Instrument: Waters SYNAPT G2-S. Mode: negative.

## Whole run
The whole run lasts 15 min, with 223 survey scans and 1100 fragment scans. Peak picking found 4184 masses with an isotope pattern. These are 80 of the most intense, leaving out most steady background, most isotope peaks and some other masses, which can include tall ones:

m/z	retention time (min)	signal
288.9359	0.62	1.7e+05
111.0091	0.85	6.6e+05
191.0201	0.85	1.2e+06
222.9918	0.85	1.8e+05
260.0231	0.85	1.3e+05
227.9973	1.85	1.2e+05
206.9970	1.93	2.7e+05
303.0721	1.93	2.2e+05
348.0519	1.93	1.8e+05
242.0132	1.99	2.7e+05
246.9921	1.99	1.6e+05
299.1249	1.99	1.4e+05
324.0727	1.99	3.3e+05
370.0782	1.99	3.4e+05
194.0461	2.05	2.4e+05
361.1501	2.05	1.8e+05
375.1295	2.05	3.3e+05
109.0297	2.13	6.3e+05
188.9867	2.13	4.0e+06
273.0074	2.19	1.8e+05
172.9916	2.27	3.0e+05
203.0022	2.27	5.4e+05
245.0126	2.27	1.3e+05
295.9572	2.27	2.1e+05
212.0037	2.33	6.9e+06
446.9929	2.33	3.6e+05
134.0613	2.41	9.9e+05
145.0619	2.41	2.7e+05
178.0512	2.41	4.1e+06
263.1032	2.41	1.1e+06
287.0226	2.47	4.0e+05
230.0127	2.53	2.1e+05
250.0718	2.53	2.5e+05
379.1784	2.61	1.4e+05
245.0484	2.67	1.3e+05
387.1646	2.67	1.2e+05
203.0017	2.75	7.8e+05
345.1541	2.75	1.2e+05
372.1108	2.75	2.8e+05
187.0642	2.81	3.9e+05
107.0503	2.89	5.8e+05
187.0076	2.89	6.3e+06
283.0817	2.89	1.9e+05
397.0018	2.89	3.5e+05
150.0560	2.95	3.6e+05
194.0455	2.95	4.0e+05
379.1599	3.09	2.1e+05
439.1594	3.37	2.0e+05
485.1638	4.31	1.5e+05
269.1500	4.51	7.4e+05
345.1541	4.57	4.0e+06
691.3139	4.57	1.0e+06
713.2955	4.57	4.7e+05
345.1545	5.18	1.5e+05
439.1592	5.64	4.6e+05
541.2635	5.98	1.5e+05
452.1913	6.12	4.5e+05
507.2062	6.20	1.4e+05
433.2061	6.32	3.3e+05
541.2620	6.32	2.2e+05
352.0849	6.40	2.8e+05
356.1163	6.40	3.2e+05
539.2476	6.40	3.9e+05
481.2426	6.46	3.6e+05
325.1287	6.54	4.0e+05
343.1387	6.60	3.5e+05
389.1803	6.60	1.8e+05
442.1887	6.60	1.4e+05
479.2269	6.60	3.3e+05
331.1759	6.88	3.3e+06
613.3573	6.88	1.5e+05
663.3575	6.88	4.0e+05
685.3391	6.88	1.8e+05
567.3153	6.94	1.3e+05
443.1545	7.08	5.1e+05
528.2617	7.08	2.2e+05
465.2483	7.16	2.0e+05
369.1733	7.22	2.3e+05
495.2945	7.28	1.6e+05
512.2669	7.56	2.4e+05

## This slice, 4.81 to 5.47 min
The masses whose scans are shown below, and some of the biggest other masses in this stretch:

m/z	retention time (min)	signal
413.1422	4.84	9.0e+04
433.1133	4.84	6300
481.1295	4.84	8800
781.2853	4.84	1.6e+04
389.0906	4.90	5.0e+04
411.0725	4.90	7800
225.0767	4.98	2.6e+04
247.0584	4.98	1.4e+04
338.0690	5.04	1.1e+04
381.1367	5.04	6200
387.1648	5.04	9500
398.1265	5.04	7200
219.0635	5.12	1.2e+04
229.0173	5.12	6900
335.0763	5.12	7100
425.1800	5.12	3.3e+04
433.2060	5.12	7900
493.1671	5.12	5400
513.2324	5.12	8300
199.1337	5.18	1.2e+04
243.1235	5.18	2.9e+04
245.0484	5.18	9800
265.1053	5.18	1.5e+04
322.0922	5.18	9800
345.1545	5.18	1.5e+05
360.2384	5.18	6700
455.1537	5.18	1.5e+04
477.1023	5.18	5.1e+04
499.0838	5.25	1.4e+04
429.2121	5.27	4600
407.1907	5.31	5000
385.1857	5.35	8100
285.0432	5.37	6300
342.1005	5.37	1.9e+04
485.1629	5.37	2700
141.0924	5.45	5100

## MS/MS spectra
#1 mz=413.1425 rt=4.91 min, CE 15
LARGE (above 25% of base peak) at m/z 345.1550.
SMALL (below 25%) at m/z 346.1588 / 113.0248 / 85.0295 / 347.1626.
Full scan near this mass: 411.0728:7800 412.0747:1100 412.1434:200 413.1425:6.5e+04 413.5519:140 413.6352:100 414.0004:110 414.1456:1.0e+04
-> Ion formula C17H26NaO10-; adduct and structure open. This ion alone may not settle the call.
Peak assignments:
- 85.0295 C4H5O2-
- 113.0248 C5H5O3-

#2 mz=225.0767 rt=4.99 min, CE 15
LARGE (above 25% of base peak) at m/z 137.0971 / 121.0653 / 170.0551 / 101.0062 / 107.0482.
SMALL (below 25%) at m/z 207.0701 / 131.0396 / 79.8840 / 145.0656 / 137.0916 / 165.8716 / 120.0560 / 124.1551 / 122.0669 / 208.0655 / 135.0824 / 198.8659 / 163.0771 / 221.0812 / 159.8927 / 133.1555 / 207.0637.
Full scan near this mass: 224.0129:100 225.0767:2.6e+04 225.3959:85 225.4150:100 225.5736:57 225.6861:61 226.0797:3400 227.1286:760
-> Tentative composition C11H13O5-. Much of the strong signal is not assigned to this ion.

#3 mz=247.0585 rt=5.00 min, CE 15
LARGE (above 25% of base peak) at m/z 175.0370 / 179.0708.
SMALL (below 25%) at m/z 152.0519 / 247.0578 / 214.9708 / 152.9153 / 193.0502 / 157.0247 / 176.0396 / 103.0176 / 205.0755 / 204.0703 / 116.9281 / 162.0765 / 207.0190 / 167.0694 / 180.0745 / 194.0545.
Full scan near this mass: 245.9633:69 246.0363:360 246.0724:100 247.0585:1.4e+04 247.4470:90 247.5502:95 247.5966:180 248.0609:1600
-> Tentative composition C11H12NaO5-. This ion alone may not settle the call.
Peak assignments:
- 175.0370 C8H8NaO3- (C3H4O2 lost)
- 179.0708 C10H11O3- (CHNaO2 lost)
- 193.0502 C10H9O4- (CH3NaO lost)
- 247.0578 precursor

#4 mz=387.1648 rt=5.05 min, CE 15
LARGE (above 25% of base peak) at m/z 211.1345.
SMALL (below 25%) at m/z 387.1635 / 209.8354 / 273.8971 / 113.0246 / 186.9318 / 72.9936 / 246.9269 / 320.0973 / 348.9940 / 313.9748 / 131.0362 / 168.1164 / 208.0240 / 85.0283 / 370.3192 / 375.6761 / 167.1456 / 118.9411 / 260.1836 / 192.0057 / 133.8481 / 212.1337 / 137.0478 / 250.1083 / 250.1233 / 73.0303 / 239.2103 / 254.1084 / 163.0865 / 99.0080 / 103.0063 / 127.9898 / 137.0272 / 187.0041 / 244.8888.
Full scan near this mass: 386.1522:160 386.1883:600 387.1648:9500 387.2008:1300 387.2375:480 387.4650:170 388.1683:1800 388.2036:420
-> Tentative composition C18H27O9-.
Peak assignments:
- 72.9936 C2HO3-
- 73.0303 C3H5O2-
- 85.0283 C4H5O2-
- 99.0080 C4H3O3-
- 113.0246 C5H5O3-
- 131.0362 C5H7O4-
- 167.1456 C11H19O-
- 211.1345 C12H19O3- (C6H8O6 lost)
- 387.1635 precursor

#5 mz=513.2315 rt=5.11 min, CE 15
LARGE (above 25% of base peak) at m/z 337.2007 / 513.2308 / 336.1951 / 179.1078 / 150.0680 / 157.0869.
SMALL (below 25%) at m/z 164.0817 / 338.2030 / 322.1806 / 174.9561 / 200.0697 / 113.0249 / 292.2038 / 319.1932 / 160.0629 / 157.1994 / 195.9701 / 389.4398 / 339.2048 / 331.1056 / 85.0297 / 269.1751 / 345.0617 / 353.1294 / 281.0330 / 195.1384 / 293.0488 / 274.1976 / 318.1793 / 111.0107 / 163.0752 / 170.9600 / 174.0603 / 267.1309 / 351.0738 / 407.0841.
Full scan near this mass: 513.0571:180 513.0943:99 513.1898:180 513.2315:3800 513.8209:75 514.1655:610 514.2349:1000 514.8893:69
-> Losses from the precursor: C6H8O6 to 337.2007.

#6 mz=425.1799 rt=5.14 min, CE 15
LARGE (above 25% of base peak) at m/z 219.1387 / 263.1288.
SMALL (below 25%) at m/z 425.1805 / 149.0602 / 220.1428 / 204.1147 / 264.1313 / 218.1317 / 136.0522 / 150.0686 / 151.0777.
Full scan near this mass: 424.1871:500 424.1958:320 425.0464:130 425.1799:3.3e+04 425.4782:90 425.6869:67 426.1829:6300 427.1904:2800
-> Likely formula C21H30O9 ([M-H]-, ion C21H29O9-).
Chance of each structure for C21H30O9 [M-H]-:
- gamma-CEHC Glc, Cc1c(OC2OC(CO)C(O)C(O)C2O)cc2c(c1C)OC(C)(CCC(=O)O)CC2 0.44
- something else 0.56
Peak assignments:
- 149.0602 C9H9O2-
- 219.1387 C14H19O2-
- 263.1288 C15H19O4- (C6H10O5 lost)
- 425.1805 precursor

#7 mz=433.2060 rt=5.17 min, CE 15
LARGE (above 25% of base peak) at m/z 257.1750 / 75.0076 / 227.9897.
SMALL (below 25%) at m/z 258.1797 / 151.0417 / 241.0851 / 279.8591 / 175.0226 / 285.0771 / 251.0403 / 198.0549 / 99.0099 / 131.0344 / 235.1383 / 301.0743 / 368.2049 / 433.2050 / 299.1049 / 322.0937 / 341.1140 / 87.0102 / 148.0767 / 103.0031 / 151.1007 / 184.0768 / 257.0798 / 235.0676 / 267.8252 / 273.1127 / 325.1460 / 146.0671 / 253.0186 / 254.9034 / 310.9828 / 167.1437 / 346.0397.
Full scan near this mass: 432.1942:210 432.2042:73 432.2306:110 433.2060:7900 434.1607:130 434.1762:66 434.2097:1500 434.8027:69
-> Losses from the precursor: C6H8O6 to 257.1750.

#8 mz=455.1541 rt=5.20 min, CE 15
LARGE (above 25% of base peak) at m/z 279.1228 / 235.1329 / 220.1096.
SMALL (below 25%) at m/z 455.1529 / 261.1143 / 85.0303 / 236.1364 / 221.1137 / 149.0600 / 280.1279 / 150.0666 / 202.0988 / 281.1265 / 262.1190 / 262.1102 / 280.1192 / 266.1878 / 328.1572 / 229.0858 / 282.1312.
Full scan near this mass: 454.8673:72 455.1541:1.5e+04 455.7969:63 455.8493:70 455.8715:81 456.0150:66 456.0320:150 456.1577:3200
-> Losses from the precursor: C6H8O6 to 279.1228.

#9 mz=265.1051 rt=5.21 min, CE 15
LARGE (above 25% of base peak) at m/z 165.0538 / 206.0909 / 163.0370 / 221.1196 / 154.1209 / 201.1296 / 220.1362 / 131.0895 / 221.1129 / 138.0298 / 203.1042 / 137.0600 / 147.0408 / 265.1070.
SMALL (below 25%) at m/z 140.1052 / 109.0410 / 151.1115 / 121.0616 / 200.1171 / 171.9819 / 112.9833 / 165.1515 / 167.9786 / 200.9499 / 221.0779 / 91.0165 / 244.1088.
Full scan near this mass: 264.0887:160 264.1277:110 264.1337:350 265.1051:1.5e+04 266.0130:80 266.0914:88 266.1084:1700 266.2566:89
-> Ion formula C12H18NaO5-; adduct and structure open. This ion alone may not settle the call.

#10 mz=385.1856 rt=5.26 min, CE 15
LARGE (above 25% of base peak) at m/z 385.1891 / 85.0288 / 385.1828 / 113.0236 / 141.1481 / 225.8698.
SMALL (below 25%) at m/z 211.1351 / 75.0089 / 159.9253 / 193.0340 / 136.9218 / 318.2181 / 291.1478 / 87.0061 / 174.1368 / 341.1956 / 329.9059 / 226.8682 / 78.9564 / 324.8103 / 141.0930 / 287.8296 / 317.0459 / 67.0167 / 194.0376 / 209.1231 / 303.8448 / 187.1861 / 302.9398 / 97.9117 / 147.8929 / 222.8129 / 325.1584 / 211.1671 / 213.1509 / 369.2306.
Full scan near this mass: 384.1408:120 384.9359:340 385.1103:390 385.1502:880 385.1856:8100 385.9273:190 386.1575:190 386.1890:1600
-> Tentative composition C19H29O8-.

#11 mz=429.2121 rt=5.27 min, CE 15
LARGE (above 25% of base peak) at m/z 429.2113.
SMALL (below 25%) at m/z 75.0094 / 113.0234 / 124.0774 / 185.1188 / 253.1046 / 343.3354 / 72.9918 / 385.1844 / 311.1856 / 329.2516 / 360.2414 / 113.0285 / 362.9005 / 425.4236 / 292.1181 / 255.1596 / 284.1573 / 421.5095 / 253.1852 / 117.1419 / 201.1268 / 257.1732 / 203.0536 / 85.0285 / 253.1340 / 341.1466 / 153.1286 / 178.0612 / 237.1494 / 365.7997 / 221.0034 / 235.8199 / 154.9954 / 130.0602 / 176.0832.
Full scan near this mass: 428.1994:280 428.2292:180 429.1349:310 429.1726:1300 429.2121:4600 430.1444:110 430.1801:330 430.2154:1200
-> Unassigned.

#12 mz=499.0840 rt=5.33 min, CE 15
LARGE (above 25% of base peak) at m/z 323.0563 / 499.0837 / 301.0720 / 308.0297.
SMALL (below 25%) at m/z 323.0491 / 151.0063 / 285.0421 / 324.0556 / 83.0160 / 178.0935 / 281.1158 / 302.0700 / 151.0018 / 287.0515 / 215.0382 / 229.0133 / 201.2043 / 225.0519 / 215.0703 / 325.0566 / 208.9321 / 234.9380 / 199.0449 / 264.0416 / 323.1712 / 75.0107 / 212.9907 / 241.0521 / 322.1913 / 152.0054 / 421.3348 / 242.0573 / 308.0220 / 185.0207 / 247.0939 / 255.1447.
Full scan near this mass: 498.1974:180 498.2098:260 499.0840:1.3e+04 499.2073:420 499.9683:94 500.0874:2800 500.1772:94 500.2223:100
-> Likely formula C22H22O12 ([M+Na-2H]-, ion C22H20NaO12-). This ion alone may not settle the call.
Peak assignments:
- 151.0018 C5H4NaO4-
- 185.0207 C9H6NaO3-
- 199.0449 C5H11O8-
- 225.0519 C12H10NaO3-
- 241.0521 C14H9O4-
- 287.0515 C13H12NaO6-
- 499.0837 precursor

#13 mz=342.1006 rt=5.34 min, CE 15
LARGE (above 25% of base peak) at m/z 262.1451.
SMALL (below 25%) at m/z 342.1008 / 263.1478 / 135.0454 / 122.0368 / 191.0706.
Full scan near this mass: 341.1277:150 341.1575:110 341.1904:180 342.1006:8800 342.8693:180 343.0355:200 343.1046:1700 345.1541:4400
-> Tentative composition C15H20NO6S-.
Chance of each structure for C15H21NO6S [M-H]-:
- O=C(CCCCc1ccc(O)c(OS(=O)(=O)O)c1)N1CCCC1 (in silico) 0.14
- something else 0.86
Peak assignments:
- 135.0454 C8H7O2-
- 262.1451 C15H20NO3- (SO3 lost)
- 342.1008 precursor

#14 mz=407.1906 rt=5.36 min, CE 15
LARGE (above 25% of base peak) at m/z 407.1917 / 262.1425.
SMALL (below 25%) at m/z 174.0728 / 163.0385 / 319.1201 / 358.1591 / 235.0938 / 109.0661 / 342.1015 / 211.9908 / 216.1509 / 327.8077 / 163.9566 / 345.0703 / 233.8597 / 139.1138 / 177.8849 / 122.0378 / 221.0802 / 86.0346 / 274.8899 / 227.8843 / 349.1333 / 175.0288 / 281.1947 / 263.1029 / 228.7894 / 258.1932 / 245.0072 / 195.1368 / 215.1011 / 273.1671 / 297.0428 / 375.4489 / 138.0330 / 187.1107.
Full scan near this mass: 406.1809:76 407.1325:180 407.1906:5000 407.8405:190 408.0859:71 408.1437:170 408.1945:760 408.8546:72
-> Tentative composition C18H31O10-. This scan alone may not settle the call.

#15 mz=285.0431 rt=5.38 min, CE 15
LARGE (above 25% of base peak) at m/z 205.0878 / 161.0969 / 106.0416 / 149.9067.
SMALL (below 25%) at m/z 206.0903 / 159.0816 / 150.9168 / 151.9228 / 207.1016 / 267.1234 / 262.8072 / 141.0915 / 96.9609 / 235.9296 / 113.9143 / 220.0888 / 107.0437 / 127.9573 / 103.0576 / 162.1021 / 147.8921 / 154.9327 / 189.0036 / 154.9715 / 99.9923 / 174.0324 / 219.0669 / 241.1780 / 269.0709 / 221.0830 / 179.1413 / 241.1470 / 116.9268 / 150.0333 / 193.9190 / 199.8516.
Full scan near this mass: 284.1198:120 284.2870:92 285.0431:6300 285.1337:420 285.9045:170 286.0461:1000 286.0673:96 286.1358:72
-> Likely formula C12H14O6S ([M-H]-, ion C12H13O6S-).
Chance of each structure for C12H14O6S [M-H]-:
- CC(C)=CCc1cc(C(=O)O)ccc1OS(=O)(=O)O (in silico) 0.17
- something else 0.83
Peak assignments:
- 96.9609 HO4S- (C12H12O2 lost)
- 159.0816 C11H11O- (CH2O5S lost)
- 161.0969 C11H13O- (CO5S lost)
- 205.0878 C12H13O3- (SO3 lost)

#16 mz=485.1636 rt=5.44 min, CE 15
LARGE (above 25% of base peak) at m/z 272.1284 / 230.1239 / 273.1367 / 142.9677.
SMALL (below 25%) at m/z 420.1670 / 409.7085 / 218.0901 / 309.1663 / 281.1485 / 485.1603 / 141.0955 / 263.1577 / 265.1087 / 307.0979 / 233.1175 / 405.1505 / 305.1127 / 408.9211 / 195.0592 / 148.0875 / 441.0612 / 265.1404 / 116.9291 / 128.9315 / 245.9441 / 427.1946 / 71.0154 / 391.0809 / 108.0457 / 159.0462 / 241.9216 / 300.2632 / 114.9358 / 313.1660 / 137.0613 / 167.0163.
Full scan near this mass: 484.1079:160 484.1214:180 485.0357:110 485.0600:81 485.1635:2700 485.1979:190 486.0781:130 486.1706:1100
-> Tentative composition C22H29O12-. This ion alone may not settle the call. Much of the strong signal is not assigned to this ion.

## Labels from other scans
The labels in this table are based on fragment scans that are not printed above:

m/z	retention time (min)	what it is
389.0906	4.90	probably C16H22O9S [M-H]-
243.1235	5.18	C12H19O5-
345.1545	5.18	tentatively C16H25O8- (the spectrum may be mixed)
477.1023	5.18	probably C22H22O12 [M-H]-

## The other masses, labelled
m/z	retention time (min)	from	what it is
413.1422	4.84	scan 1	probably C17H26NaO10-
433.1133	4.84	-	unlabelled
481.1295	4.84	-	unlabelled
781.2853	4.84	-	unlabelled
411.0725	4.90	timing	probably [M+Na-2H]- of the molecule that gives 389.0906 (C16H22O9S)
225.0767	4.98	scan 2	tentatively C11H13O5- (the spectrum may be mixed)
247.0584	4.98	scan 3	tentatively C11H12NaO5-
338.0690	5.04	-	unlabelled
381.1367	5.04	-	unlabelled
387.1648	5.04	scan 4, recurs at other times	tentatively C18H27O9- (perhaps background, or a peak's tail)
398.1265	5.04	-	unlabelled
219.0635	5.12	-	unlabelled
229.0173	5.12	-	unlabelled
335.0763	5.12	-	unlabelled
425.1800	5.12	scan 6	probably C21H30O9 [M-H]-
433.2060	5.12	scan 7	unlabelled
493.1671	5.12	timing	probably [M-H+HCOONa]- of the molecule that gives 425.1800 (C21H30O9)
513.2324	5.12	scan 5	unlabelled
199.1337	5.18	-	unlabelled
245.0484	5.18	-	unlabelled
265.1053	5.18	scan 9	probably C12H18NaO5-
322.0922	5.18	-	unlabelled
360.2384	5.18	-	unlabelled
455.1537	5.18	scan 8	unlabelled
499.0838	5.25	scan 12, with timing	probably [M+Na-2H]- of the molecule that gives 477.1023 (C22H22O12)
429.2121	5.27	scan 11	unlabelled
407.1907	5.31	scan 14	tentatively C18H31O10-
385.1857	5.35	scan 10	tentatively C19H29O8-
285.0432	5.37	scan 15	probably C12H14O6S [M-H]-
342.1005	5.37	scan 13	tentatively C15H20NO6S-
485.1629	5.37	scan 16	tentatively C22H29O12- (the spectrum may be mixed)
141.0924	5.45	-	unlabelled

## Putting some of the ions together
- At 4.90 min, 2 masses probably come from one molecule, C16H22O9S: 389.0906 [M-H]- and 411.0725 [M+Na-2H]-.
- At 5.12 min, 2 masses probably come from one molecule, C21H30O9: 425.1800 [M-H]- and 493.1671 [M-H+HCOONa]-.
- At 5.18 min, 2 masses probably come from one molecule, C22H22O12: 477.1023 [M-H]- and 499.0838 [M+Na-2H]-.